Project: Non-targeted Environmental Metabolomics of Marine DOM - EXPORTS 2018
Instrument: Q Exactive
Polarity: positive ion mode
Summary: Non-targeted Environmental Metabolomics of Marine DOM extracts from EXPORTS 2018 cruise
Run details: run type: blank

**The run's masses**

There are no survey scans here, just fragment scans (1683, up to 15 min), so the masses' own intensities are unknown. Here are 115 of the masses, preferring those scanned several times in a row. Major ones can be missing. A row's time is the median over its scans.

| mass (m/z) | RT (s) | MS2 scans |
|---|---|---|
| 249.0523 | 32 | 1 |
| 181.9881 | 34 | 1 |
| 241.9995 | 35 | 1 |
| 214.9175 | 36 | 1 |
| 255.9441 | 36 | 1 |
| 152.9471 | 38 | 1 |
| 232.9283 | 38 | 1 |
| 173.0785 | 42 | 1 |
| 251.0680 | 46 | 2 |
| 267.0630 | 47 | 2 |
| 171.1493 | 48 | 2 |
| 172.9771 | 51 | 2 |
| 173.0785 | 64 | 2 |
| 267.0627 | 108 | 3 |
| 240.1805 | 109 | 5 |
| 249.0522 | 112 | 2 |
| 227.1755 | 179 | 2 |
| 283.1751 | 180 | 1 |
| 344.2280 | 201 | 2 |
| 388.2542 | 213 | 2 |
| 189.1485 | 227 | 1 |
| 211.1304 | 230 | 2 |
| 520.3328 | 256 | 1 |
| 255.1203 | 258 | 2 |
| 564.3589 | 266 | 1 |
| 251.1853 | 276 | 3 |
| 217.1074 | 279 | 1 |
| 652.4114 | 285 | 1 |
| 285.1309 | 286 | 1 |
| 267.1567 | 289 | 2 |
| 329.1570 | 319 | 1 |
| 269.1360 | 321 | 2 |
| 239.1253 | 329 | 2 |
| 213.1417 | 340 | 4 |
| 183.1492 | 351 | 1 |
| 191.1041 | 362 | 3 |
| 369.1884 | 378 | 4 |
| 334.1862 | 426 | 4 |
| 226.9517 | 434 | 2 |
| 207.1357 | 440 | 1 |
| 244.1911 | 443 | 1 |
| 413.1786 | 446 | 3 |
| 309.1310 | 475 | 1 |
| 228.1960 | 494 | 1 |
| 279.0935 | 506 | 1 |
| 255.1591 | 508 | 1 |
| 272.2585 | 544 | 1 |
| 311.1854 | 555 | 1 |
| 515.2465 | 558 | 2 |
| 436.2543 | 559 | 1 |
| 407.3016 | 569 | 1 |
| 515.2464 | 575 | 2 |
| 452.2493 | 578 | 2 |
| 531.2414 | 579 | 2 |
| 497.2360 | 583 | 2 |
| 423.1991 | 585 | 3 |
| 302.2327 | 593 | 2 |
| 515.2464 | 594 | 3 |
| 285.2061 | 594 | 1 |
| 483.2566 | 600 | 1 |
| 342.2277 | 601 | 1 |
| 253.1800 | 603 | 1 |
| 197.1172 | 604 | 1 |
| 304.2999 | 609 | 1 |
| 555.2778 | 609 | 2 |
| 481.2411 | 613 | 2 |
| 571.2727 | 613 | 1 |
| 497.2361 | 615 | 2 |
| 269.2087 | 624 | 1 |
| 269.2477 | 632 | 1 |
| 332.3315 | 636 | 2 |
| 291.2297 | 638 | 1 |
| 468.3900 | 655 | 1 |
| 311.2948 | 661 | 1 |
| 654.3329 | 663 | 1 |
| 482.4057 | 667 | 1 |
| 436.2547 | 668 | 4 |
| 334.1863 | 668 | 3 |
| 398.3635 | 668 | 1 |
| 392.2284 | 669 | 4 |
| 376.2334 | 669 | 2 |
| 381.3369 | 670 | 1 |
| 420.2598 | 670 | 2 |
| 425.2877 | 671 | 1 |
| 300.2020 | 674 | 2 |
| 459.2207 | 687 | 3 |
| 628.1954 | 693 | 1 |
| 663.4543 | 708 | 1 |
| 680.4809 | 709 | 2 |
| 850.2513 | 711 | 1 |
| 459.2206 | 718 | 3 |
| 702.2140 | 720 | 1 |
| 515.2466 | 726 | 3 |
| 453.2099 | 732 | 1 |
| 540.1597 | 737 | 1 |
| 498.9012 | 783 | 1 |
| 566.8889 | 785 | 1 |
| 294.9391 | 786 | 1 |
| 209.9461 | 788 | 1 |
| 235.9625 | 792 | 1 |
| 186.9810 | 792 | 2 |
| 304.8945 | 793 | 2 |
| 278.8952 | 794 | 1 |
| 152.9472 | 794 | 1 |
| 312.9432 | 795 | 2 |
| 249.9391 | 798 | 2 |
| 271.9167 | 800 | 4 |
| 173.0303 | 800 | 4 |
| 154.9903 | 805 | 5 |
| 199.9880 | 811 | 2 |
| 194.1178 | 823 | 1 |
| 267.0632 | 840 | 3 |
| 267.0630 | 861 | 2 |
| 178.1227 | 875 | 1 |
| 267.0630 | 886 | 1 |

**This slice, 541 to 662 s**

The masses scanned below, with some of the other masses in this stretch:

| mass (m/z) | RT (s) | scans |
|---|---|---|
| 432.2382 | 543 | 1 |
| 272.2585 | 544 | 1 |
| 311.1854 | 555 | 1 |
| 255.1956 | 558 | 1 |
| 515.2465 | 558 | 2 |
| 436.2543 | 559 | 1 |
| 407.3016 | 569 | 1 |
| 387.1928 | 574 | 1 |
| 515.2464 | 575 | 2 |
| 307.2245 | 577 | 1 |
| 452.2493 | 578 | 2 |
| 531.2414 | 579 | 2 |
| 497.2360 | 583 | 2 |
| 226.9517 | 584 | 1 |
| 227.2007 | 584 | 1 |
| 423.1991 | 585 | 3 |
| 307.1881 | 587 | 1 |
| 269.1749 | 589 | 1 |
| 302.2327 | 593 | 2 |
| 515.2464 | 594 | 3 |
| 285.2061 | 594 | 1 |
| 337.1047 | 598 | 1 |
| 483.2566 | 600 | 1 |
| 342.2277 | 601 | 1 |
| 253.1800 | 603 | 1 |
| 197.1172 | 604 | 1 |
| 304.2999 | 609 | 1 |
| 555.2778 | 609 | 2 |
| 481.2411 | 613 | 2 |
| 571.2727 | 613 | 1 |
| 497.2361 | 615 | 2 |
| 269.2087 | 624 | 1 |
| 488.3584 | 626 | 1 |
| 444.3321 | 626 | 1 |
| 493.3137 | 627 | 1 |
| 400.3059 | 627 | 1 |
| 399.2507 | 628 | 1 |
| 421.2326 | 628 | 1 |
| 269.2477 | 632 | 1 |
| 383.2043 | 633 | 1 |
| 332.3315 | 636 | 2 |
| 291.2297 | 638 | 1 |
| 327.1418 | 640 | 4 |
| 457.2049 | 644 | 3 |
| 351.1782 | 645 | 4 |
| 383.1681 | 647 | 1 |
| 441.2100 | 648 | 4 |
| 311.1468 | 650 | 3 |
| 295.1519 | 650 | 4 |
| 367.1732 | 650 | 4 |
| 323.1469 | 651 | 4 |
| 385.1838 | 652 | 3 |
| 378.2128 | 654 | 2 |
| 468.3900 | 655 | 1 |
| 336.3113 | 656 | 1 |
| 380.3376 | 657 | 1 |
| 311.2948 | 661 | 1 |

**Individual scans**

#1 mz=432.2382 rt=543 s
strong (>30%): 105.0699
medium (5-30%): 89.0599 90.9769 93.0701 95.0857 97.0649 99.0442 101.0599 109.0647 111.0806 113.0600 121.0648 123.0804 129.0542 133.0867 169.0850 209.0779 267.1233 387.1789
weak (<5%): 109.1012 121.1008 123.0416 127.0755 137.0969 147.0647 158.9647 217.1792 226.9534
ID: Ion formula probably C24H34NO6+. Another ion of the same compound would help confirm this. (p = 0.67).
Peaks:
  267.1233 C14H19O5+
  147.0647 C6H11O4+
  137.0969 C9H13O+
  129.0542 C6H9O3+
  127.0755 C7H11O2+
  121.0648 C8H9O+
  113.0600 C6H9O2+
  111.0806 C7H11O+
  109.0647 C7H9O+
  105.0699 C8H9+
  101.0599 C5H9O2+
  99.0442 C5H7O2+
  97.0649 C6H9O+
  95.0857 C7H11+
  93.0701 C7H9+

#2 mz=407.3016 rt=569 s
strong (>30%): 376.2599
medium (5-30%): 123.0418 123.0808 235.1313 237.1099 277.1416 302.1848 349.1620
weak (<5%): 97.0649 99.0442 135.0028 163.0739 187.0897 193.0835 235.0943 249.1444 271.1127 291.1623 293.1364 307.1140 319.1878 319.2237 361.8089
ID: Losses from the precursor: CH5N to 376.2599. Formula candidates: C22H39N4O3+, score 0.10. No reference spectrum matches.

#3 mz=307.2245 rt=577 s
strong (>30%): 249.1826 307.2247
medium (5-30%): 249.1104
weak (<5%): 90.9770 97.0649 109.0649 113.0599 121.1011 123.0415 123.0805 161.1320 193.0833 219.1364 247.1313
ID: Ion formula probably C17H32NaO3+. (p = 0.56).
Peaks:
  307.2247 C17H32NaO3+ precursor
  249.1826 C14H26NaO2+

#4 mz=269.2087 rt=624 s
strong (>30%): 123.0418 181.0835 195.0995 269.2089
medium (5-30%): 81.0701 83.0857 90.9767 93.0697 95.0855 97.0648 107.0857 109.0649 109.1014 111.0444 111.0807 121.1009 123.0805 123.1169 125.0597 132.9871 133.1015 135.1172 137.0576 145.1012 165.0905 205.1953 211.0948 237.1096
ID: No formula scored well. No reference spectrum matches.

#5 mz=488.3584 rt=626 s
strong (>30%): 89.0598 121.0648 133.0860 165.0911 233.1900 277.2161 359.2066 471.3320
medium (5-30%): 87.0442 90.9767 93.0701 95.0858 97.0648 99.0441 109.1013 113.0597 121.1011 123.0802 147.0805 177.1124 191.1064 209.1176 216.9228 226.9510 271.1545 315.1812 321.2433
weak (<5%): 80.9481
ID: [M+NH4]+ of C26H46O7, probably CC(C)(C)CC(C)(C)c1ccc(OCCOCCOCCOCCOCCOCCO)cc1. (p = 0.76).
Peaks:
  471.3320 C26H47O7+
  359.2066 C18H31O7+ (piece *c1ccc(OCCOCCOCCOCCOCCOCCO)cc1)
  315.1812 C16H27O6+
  271.1545 C14H23O5+
  233.1900 C16H25O+ (piece *CCOc1ccc(C(C)(C)CC(C)(C)C)cc1)
  209.1176 C12H17O3+
  191.1064 C12H15O2+
  165.0911 C10H13O2+
  147.0805 C10H11O+
  121.1011 C9H13+
  121.0648 C8H9O+
  113.0597 C6H9O2+
  109.1013 C8H13+
  99.0441 C5H7O2+
  97.0648 C6H9O+
  95.0858 C7H11+
  93.0701 C7H9+
  87.0442 C4H7O2+
Candidates for C26H46O7 [M+NH4]+, with the chance of each:
  0.76 CC(C)(C)CC(C)(C)c1ccc(OCCOCCOCCOCCOCCOCCO)cc1
  0.24 none of these

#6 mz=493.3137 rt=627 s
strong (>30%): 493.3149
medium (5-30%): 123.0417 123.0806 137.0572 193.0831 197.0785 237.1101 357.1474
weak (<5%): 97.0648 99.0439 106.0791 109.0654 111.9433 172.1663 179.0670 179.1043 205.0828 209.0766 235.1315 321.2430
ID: Elutes with scan 5, and together they fit one molecule, C26H46O7, as [M+NH4]+ there and [M+Na]+ here. [M+Na]+ of C26H46O7, probably CC(C)(C)CC(C)(C)c1ccc(OCCOCCOCCOCCOCCOCCO)cc1. Another ion of the same compound would help confirm this. (p = 0.73).
Peaks:
  493.3149 C26H46NaO7+ precursor
  321.2430 C20H33O3+ (piece *CCOCCOCCOc1ccc(C(C)(C)CC(C)(C)C)cc1)
  235.1315 C12H20NaO3+
  205.0828 C10H14NaO3+
  197.0785 C8H14NaO4+
  179.1043 C9H16NaO2+
  109.0654 C7H9O+
  99.0439 C5H7O2+
  97.0648 C6H9O+

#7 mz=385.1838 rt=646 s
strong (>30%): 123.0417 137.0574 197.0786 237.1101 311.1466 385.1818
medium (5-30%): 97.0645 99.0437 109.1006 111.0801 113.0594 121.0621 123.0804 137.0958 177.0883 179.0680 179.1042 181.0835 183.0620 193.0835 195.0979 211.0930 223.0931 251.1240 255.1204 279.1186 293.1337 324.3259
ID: Ion formula probably C17H30NaO8+. (p = 0.62).
Peaks:
  385.1818 C17H30NaO8+ precursor
  311.1466 C14H24NaO6+
  255.1204 C11H20NaO5+
  197.0786 C8H14NaO4+
  183.0620 C7H12NaO4+
  179.1042 C9H16NaO2+
  177.0883 C9H14NaO2+
  137.0958 C9H13O+
  121.0621 C6H10NaO+
  113.0594 C6H9O2+
  111.0801 C7H11O+
  109.1006 C8H13+
  99.0437 C5H7O2+
  97.0645 C6H9O+

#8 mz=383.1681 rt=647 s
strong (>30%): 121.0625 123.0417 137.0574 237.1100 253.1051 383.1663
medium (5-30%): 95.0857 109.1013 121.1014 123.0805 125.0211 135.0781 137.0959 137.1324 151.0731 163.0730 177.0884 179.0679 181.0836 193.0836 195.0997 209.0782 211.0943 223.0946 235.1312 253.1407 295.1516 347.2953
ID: Ion C17H28NaO8+, likely [M+Na]+ of C17H28O8; structure open. (p = 0.83).
Peaks:
  383.1663 C17H28NaO8+ precursor
  295.1516 C14H24NaO5+
  253.1407 C12H22NaO4+
  253.1051 C11H18NaO5+
  235.1312 C12H20NaO3+
  223.0946 C10H16NaO4+
  211.0943 C9H16NaO4+
  209.0782 C9H14NaO4+
  195.0997 C9H16NaO3+
  177.0884 C9H14NaO2+
  163.0730 C8H12NaO2+
  151.0731 C7H12NaO2+
  137.1324 C10H17+
  137.0959 C9H13O+
  135.0781 C7H12NaO+
  125.0211 C4H6NaO3+
  121.1014 C9H13+
  121.0625 C6H10NaO+
  109.1013 C8H13+
  95.0857 C7H11+

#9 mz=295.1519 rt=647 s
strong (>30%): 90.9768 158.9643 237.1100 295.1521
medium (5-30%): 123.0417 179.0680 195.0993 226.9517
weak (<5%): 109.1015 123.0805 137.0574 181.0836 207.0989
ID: Ion formula probably C14H24NaO5+.

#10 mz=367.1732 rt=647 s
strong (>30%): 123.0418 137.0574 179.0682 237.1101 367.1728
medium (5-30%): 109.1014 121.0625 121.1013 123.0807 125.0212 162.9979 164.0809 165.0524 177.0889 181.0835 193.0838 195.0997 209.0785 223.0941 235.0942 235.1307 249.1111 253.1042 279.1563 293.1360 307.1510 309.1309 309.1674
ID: Ion C17H28NaO7+, likely [M+Na]+ of C17H28O7; structure open. (p = 0.85).
Peaks:
  367.1728 C17H28NaO7+ precursor
  309.1674 C15H26NaO5+
  309.1309 C14H22NaO6+
  307.1510 C15H24NaO5+
  293.1360 C14H22NaO5+
  279.1563 C14H24NaO4+
  253.1042 C11H18NaO5+
  235.1307 C12H20NaO3+
  235.0942 C11H16NaO4+
  223.0941 C10H16NaO4+
  209.0785 C9H14NaO4+
  195.0997 C9H16NaO3+
  177.0889 C9H14NaO2+
  165.0524 C7H10NaO3+
  125.0212 C4H6NaO3+
  121.1013 C9H13+
  121.0625 C6H10NaO+
  109.1014 C8H13+

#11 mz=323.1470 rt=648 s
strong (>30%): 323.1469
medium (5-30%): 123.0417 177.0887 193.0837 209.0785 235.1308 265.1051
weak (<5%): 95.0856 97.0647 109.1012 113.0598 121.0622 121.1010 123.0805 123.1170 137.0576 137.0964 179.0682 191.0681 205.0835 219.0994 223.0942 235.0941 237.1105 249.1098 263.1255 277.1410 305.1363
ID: Ion C15H24NaO6+, likely [M+Na]+ of C15H24O6; structure open. (p = 0.89).
Peaks:
  323.1469 C15H24NaO6+ precursor
  305.1363 C15H22NaO5+
  277.1410 C14H22NaO4+
  265.1051 C12H18NaO5+
  263.1255 C13H20NaO4+
  249.1098 C12H18NaO4+
  235.1308 C12H20NaO3+
  223.0942 C10H16NaO4+
  219.0994 C11H16NaO3+
  209.0785 C9H14NaO4+
  205.0835 C10H14NaO3+
  191.0681 C9H12NaO3+
  177.0887 C9H14NaO2+
  123.1170 C9H15+
  121.1010 C9H13+
  109.1012 C8H13+

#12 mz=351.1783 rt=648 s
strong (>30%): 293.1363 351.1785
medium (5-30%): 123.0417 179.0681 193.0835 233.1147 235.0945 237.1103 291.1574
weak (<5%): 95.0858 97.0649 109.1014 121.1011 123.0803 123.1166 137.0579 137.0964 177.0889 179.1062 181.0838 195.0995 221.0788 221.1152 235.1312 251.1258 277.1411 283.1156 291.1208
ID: Ion C17H28NaO6+, likely [M+Na]+ of C17H28O6; structure open. (p = 0.87).
Peaks:
  351.1785 C17H28NaO6+ precursor
  293.1363 C14H22NaO5+
  291.1574 C15H24NaO4+
  277.1411 C14H22NaO4+
  251.1258 C12H20NaO4+
  235.0945 C11H16NaO4+
  233.1147 C12H18NaO3+
  109.1014 C8H13+

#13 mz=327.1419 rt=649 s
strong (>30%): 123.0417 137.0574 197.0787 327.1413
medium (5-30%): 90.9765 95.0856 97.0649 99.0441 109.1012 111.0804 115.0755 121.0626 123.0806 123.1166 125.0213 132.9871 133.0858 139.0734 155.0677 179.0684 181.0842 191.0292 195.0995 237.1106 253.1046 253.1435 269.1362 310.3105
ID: Ion formula probably C14H24NaO7+. (p = 0.62).
Peaks:
  327.1413 C14H24NaO7+ precursor
  269.1362 C12H22NaO5+
  253.1435 C14H21O4+
  253.1046 C11H18NaO5+
  197.0787 C8H14NaO4+
  195.0995 C9H16NaO3+
  155.0677 C6H12NaO3+
  139.0734 C6H12NaO2+
  133.0858 C6H13O3+
  125.0213 C4H6NaO3+
  123.1166 C9H15+
  121.0626 C6H10NaO+
  115.0755 C6H11O2+
  111.0804 C7H11O+
  109.1012 C8H13+
  99.0441 C5H7O2+
  97.0649 C6H9O+
  95.0856 C7H11+

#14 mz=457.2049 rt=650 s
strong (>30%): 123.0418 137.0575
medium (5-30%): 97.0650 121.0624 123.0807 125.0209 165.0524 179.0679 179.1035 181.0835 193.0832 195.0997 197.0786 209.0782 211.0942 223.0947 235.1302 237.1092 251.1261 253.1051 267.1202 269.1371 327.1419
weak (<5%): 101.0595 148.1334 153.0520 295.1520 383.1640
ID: Ion C20H34NaO10+, likely [M+Na]+ of C20H34O10; structure open. (p = 0.86).
Peaks:
  327.1419 C14H24NaO7+
  295.1520 C14H24NaO5+
  269.1371 C12H22NaO5+
  267.1202 C12H20NaO5+
  253.1051 C11H18NaO5+
  251.1261 C12H20NaO4+
  235.1302 C12H20NaO3+
  223.0947 C10H16NaO4+
  211.0942 C9H16NaO4+
  209.0782 C9H14NaO4+
  197.0786 C8H14NaO4+
  195.0997 C9H16NaO3+
  179.1035 C9H16NaO2+
  165.0524 C7H10NaO3+
  153.0520 C6H10NaO3+
  125.0209 C4H6NaO3+
  121.0624 C6H10NaO+
  101.0595 C5H9O2+
  97.0650 C6H9O+

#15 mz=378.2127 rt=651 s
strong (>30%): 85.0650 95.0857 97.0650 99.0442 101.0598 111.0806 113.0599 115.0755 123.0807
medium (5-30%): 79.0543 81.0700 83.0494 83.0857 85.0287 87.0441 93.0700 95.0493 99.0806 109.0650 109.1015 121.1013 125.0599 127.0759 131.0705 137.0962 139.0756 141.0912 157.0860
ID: Ion formula probably C17H32NO8+. (p = 0.68).
Peaks:
  157.0860 C8H13O3+
  141.0912 C8H13O2+
  139.0756 C8H11O2+
  137.0962 C9H13O+
  131.0705 C6H11O3+
  127.0759 C7H11O2+
  125.0599 C7H9O2+
  121.1013 C9H13+
  115.0755 C6H11O2+
  113.0599 C6H9O2+
  111.0806 C7H11O+
  109.1015 C8H13+
  109.0650 C7H9O+
  101.0598 C5H9O2+
  99.0806 C6H11O+
  99.0442 C5H7O2+
  97.0650 C6H9O+
  95.0857 C7H11+
  95.0493 C6H7O+
  93.0700 C7H9+
  87.0441 C4H7O2+
  85.0650 C5H9O+
  85.0287 C4H5O2+
  83.0857 C6H11+
  83.0494 C5H7O+
  81.0700 C6H9+
  79.0543 C6H7+

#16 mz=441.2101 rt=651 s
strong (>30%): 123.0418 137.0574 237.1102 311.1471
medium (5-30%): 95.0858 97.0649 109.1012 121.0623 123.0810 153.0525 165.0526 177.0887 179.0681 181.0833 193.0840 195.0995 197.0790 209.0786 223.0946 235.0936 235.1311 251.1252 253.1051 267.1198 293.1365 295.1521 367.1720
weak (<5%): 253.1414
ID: Ion C20H34NaO9+, likely [M+Na]+ of C20H34O9; structure open. (p = 0.87).
Peaks:
  367.1720 C17H28NaO7+
  311.1471 C14H24NaO6+
  295.1521 C14H24NaO5+
  293.1365 C14H22NaO5+
  267.1198 C12H20NaO5+
  253.1414 C12H22NaO4+
  253.1051 C11H18NaO5+
  251.1252 C12H20NaO4+
  235.1311 C12H20NaO3+
  235.0936 C11H16NaO4+
  223.0946 C10H16NaO4+
  209.0786 C9H14NaO4+
  197.0790 C8H14NaO4+
  195.0995 C9H16NaO3+
  177.0887 C9H14NaO2+
  165.0526 C7H10NaO3+
  153.0525 C6H10NaO3+
  121.0623 C6H10NaO+
  109.1012 C8H13+
  97.0649 C6H9O+
  95.0858 C7H11+

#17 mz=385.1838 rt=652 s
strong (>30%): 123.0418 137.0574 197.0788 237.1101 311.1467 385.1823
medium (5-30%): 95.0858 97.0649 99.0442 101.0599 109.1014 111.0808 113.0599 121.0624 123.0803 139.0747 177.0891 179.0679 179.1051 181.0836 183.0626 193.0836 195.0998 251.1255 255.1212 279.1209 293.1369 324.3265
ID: Ion formula probably C17H30NaO8+. (p = 0.62).
Peaks:
  385.1823 C17H30NaO8+ precursor
  311.1467 C14H24NaO6+
  293.1369 C14H22NaO5+
  279.1209 C13H20NaO5+
  255.1212 C11H20NaO5+
  251.1255 C12H20NaO4+
  197.0788 C8H14NaO4+
  195.0998 C9H16NaO3+
  183.0626 C7H12NaO4+
  179.1051 C9H16NaO2+
  177.0891 C9H14NaO2+
  139.0747 C8H11O2+
  121.0624 C6H10NaO+
  113.0599 C6H9O2+
  111.0808 C7H11O+
  109.1014 C8H13+
  101.0599 C5H9O2+
  99.0442 C5H7O2+
  97.0649 C6H9O+
  95.0858 C7H11+

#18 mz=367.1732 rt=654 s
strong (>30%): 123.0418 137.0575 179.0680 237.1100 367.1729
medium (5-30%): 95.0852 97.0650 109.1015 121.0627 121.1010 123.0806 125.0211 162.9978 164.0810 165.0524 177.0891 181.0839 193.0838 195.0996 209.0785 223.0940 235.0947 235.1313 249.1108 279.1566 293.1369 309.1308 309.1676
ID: Ion C17H28NaO7+, likely [M+Na]+ of C17H28O7; structure open. (p = 0.84).
Peaks:
  367.1729 C17H28NaO7+ precursor
  309.1676 C15H26NaO5+
  309.1308 C14H22NaO6+
  293.1369 C14H22NaO5+
  279.1566 C14H24NaO4+
  249.1108 C12H18NaO4+
  235.1313 C12H20NaO3+
  235.0947 C11H16NaO4+
  223.0940 C10H16NaO4+
  209.0785 C9H14NaO4+
  195.0996 C9H16NaO3+
  177.0891 C9H14NaO2+
  165.0524 C7H10NaO3+
  125.0211 C4H6NaO3+
  121.1010 C9H13+
  121.0627 C6H10NaO+
  109.1015 C8H13+
  97.0650 C6H9O+
  95.0852 C7H11+

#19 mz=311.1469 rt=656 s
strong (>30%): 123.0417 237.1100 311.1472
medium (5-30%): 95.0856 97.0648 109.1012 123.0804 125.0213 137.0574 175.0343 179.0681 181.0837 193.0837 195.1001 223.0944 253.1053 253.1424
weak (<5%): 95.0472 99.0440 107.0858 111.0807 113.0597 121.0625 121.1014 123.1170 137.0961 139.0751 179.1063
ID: Ion C14H24NaO6+, likely [M+Na]+ of C14H24O6; structure open. (p = 0.86).
Peaks:
  311.1472 C14H24NaO6+ precursor
  253.1053 C11H18NaO5+
  223.0944 C10H16NaO4+
  195.1001 C9H16NaO3+
  179.1063 C11H15O2+
  139.0751 C8H11O2+
  137.0961 C9H13O+
  125.0213 C4H6NaO3+
  123.1170 C9H15+
  121.1014 C9H13+
  121.0625 C6H10NaO+
  113.0597 C6H9O2+
  111.0807 C7H11O+
  109.1012 C8H13+
  107.0858 C8H11+
  99.0440 C5H7O2+
  97.0648 C6H9O+
  95.0856 C7H11+
  95.0472 C4H8NaO+

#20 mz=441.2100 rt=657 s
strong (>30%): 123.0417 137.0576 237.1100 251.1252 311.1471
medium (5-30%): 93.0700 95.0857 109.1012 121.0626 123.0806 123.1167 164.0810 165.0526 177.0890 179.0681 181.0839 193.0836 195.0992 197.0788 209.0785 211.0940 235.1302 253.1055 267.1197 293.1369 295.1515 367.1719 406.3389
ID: Ion C20H34NaO9+, likely [M+Na]+ of C20H34O9; structure open. (p = 0.86).
Peaks:
  367.1719 C17H28NaO7+
  311.1471 C14H24NaO6+
  295.1515 C14H24NaO5+
  293.1369 C14H22NaO5+
  267.1197 C12H20NaO5+
  253.1055 C11H18NaO5+
  251.1252 C12H20NaO4+
  235.1302 C12H20NaO3+
  211.0940 C9H16NaO4+
  209.0785 C9H14NaO4+
  197.0788 C8H14NaO4+
  195.0992 C9H16NaO3+
  177.0890 C9H14NaO2+
  165.0526 C7H10NaO3+
  123.1167 C9H15+
  121.0626 C6H10NaO+
  109.1012 C8H13+
  95.0857 C7H11+
  93.0700 C7H9+

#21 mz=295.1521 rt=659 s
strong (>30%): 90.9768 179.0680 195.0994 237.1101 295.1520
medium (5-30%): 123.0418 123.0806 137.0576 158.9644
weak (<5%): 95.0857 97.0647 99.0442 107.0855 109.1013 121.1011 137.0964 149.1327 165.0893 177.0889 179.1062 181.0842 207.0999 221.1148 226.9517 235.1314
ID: Ion formula probably C14H24NaO5+. (p = 0.58).
Peaks:
  295.1520 C14H24NaO5+ precursor
  195.0994 C9H16NaO3+

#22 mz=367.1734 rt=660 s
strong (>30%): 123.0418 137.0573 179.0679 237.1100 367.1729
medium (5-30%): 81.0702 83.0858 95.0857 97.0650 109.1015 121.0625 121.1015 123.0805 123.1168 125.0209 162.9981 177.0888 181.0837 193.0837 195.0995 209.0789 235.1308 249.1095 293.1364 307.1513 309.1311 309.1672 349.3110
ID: Ion C17H28NaO7+, likely [M+Na]+ of C17H28O7; structure open. (p = 0.83).
Peaks:
  367.1729 C17H28NaO7+ precursor
  309.1672 C15H26NaO5+
  309.1311 C14H22NaO6+
  307.1513 C15H24NaO5+
  293.1364 C14H22NaO5+
  249.1095 C12H18NaO4+
  235.1308 C12H20NaO3+
  209.0789 C9H14NaO4+
  195.0995 C9H16NaO3+
  177.0888 C9H14NaO2+
  125.0209 C4H6NaO3+
  123.1168 C9H15+
  121.1015 C9H13+
  121.0625 C6H10NaO+
  109.1015 C8H13+
  97.0650 C6H9O+
  95.0857 C7H11+
  83.0858 C6H11+
  81.0702 C6H9+

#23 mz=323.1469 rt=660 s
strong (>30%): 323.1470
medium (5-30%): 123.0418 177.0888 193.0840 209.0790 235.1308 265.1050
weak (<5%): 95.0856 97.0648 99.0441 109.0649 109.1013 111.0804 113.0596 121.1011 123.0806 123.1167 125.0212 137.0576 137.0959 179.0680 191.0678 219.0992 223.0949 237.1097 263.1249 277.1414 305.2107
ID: Ion C15H24NaO6+, likely [M+Na]+ of C15H24O6; structure open. (p = 0.88).
Peaks:
  323.1470 C15H24NaO6+ precursor
  277.1414 C14H22NaO4+
  265.1050 C12H18NaO5+
  263.1249 C13H20NaO4+
  235.1308 C12H20NaO3+
  223.0949 C10H16NaO4+
  219.0992 C11H16NaO3+
  209.0790 C9H14NaO4+
  191.0678 C9H12NaO3+
  177.0888 C9H14NaO2+
  137.0959 C9H13O+
  125.0212 C4H6NaO3+
  123.1167 C9H15+
  121.1011 C9H13+
  113.0596 C6H9O2+
  111.0804 C7H11O+
  109.1013 C8H13+
  109.0649 C7H9O+
  99.0441 C5H7O2+
  97.0648 C6H9O+
  95.0856 C7H11+

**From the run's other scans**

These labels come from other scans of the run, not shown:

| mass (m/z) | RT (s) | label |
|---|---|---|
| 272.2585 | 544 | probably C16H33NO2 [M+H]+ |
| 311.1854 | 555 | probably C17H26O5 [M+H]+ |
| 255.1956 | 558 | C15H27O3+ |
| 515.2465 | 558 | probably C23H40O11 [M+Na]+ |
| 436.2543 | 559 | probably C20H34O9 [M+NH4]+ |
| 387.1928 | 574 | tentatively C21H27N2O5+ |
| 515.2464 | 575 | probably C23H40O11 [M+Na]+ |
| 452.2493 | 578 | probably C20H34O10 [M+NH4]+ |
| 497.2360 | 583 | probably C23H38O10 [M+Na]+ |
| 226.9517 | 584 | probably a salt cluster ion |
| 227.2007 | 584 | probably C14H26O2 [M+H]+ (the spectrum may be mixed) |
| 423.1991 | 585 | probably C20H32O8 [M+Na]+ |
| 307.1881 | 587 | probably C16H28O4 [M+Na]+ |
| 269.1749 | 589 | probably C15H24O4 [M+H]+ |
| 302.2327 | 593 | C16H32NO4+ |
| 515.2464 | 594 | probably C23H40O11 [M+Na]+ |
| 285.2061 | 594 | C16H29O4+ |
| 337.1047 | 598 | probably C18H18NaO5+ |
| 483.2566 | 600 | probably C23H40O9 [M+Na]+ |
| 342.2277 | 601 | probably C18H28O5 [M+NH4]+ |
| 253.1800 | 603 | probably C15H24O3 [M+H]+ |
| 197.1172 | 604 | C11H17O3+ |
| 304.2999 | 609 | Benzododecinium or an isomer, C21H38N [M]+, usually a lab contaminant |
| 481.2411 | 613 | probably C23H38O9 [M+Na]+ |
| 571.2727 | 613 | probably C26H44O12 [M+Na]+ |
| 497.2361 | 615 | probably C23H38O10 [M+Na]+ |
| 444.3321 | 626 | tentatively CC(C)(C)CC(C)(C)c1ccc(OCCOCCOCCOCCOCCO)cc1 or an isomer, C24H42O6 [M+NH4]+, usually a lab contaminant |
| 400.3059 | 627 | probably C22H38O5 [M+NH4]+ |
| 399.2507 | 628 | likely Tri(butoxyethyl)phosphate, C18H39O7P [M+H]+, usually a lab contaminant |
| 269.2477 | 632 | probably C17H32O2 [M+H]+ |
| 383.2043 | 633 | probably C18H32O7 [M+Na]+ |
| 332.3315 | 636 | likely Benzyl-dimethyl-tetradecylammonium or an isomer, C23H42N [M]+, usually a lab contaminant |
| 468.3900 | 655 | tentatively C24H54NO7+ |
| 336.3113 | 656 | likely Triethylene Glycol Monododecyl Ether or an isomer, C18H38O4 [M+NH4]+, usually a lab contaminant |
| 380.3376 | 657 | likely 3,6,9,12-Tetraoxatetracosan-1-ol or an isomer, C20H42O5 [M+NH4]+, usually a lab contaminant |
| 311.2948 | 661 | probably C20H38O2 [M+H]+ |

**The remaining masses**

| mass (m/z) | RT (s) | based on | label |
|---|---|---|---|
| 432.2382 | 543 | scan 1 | tentatively C24H34NO6+ |
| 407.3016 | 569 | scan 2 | unknown |
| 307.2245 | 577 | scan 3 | tentatively C17H32NaO3+ |
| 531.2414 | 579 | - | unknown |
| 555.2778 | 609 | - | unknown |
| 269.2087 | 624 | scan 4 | unknown |
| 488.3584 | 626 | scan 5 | likely CC(C)(C)CC(C)(C)c1ccc(OCCOCCOCCOCCOCCOCCO)cc1, C26H46O7 [M+NH4]+, usually a lab contaminant |
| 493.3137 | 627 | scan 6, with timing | probably [M+Na]+ of the molecule that gives 488.3584 (C26H46O7), usually a lab contaminant |
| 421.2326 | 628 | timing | probably [M+Na]+ of the molecule that gives 399.2507 (likely Tri(butoxyethyl)phosphate), usually a lab contaminant |
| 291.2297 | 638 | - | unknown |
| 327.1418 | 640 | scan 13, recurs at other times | tentatively C14H24NaO7+ (perhaps background, or a peak's tail) |
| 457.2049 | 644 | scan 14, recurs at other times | probably C20H34O10 [M+Na]+ (perhaps background, or a peak's tail) |
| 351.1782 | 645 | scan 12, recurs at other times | probably C17H28O6 [M+Na]+ (perhaps background, or a peak's tail) |
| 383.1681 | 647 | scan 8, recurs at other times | probably C17H28O8 [M+Na]+ (perhaps background, or a peak's tail) |
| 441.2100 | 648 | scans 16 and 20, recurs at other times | probably C20H34O9 [M+Na]+ (perhaps background, or a peak's tail) |
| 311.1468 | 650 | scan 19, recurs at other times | probably C14H24O6 [M+Na]+ (perhaps background, or a peak's tail) |
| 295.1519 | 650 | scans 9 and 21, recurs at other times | tentatively C14H24NaO5+ (perhaps background, or a peak's tail) |
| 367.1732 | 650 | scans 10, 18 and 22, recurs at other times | probably C17H28O7 [M+Na]+ (perhaps background, or a peak's tail) |
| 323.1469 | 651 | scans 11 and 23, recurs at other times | probably C15H24O6 [M+Na]+ (perhaps background, or a peak's tail) |
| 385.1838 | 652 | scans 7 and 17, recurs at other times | tentatively C17H30NaO8+ (perhaps background, or a peak's tail) |
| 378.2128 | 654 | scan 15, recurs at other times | tentatively C17H32NO8+ (perhaps background, or a peak's tail) |

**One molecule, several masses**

- At 626 s, 2 masses probably come from one molecule, likely CC(C)(C)CC(C)(C)c1ccc(OCCOCCOCCOCCOCCOCCO)cc1 (C26H46O7), usually a lab contaminant: 488.3584 [M+NH4]+ and 493.3137 [M+Na]+.
- At 628 s, 2 masses probably come from one molecule, likely Tri(butoxyethyl)phosphate (C18H39O7P), usually a lab contaminant: 399.2507 [M+H]+ and 421.2326 [M+Na]+.